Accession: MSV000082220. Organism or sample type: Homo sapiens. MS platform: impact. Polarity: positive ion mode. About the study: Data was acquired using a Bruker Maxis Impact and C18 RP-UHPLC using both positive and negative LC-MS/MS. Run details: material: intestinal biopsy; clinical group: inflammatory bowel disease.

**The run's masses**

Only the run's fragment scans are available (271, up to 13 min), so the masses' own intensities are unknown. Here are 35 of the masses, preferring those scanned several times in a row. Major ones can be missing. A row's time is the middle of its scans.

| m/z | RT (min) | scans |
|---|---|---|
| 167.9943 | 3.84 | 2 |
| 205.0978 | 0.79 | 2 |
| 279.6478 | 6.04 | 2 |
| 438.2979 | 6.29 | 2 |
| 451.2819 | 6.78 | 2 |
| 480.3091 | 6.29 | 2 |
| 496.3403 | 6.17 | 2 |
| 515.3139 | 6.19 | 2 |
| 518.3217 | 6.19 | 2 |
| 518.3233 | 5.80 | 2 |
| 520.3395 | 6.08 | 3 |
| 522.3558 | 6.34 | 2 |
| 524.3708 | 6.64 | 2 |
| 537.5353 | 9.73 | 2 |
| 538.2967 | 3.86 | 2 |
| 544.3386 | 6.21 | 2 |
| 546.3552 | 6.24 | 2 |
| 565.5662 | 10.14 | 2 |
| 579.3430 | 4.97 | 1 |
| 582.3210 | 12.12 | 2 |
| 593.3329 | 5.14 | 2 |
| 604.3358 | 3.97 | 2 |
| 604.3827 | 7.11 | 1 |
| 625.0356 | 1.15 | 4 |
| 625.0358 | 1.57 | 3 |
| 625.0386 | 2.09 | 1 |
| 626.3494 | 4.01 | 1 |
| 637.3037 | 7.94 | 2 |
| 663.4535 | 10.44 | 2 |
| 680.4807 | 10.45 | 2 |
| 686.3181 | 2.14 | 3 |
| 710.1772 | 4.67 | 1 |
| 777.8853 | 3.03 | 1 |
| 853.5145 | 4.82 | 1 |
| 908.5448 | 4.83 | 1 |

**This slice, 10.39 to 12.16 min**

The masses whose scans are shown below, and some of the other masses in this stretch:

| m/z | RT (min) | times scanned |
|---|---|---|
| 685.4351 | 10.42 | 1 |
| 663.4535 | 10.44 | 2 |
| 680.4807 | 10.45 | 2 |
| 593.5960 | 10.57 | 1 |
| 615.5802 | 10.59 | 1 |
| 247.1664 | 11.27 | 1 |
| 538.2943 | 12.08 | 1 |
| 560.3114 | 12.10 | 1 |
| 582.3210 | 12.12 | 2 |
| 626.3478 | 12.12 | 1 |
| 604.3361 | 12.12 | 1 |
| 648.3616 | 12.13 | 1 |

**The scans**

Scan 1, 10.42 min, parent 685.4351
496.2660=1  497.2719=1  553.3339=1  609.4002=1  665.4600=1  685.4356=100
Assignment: Ion formula probably C42H63NaO4P+. This ion alone may not settle the call.

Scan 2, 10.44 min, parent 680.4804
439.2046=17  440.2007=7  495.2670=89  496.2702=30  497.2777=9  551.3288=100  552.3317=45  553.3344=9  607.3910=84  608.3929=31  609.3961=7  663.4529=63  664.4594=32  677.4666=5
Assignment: Fragments: 607.3910 C38H56O4P+, 551.3288 C34H48O4P+, 495.2670 C30H40O4P+. Ion formula probably C42H67NO4P+. Likely class: Organic phosphoric acids and derivatives.

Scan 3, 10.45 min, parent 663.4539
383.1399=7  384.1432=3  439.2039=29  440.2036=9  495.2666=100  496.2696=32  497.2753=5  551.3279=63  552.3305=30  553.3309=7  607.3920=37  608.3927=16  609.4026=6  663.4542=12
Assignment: Peaks explained: 551.3279 C34H48O4P+, 495.2666 C30H40O4P+. C42H63O4P, seen as [M+H]+. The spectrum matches Tris(2,4-di-tert-butylphenyl)phosphate, CC(C)(C)c1ccc(OP(=O)(Oc2ccc(C(C)(C)C)cc2C(C)(C)C)Oc2ccc(C(C)(C)C)cc2C(C)(C)C)c(C(C)(C)C)c1 (MSI level 2).

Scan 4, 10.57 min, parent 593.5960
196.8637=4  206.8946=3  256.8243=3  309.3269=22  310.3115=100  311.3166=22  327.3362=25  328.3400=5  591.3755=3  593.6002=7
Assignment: Assigned ions: 327.3362 C20H43N2O+, 310.3115 C20H40NO+, 309.3269 C20H41N2+. [M+H]+ of C38H76N2O2; probably CCCCCCCCCCCCCCCCCC(=O)NCCNC(=O)CCCCCCCCCCCCCCCCC or a near isomer.

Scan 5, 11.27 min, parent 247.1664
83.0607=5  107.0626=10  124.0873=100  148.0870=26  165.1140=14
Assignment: Assigned ions: 165.1140 C8H13N4+, 148.0870 C8H10N3+, 83.0607 C4H7N2+. Ion formula probably C12H19N6+.

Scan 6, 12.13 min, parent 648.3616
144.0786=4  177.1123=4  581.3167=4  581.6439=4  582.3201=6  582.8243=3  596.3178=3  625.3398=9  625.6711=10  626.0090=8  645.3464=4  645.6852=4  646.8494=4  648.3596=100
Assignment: Unknown.

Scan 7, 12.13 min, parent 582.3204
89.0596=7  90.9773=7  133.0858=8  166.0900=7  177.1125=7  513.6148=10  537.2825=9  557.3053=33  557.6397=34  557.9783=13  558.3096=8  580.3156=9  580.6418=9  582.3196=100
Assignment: By mass alone: 89.0596 C4H9O2+. Often a marker: 89.0596 (polyethylene glycol unit); isomers are possible.

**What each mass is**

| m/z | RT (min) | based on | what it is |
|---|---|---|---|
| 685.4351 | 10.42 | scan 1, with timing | probably [M+Na]+ of the molecule that gives 663.4535 (putatively Tris(2,4-di-tert-butylphenyl)phosphate), usually a lab contaminant |
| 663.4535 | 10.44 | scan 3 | putatively Tris(2,4-di-tert-butylphenyl)phosphate, C42H63O4P [M+H]+, usually a lab contaminant |
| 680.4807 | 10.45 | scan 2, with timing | probably [M+NH4]+ of the molecule that gives 663.4535 (putatively Tris(2,4-di-tert-butylphenyl)phosphate), usually a lab contaminant |
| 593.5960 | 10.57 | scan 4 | likely CCCCCCCCCCCCCCCCCC(=O)NCCNC(=O)CCCCCCCCCCCCCCCCC or an isomer, C38H76N2O2 [M+H]+, usually a lab contaminant |
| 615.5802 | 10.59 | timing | probably [M+Na]+ of the molecule that gives 593.5960 (C38H76N2O2), usually a lab contaminant |
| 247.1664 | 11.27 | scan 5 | tentatively C12H19N6+ |
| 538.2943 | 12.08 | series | likely an ethoxylated polymer, in a series with steps of C2H4O |
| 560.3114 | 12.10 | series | likely an ethoxylated polymer, in a series with steps of C2H4O |
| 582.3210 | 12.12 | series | likely an ethoxylated polymer, in a series with steps of C2H4O |
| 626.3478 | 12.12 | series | likely an ethoxylated polymer, in a series with steps of C2H4O |
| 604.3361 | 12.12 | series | likely an ethoxylated polymer, in a series with steps of C2H4O |
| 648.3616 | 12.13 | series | likely an ethoxylated polymer, in a series with steps of C2H4O |

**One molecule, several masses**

- At 10.44 min, 3 masses probably come from one molecule, putatively Tris(2,4-di-tert-butylphenyl)phosphate (C42H63O4P), usually a lab contaminant: 663.4535 [M+H]+, 685.4351 [M+Na]+ and 680.4807 [M+NH4]+.
- At 10.57 min, 2 masses probably come from one molecule, likely CCCCCCCCCCCCCCCCCC(=O)NCCNC(=O)CCCCCCCCCCCCCCCCC or an isomer (C38H76N2O2), usually a lab contaminant: 593.5960 [M+H]+ and 615.5802 [M+Na]+.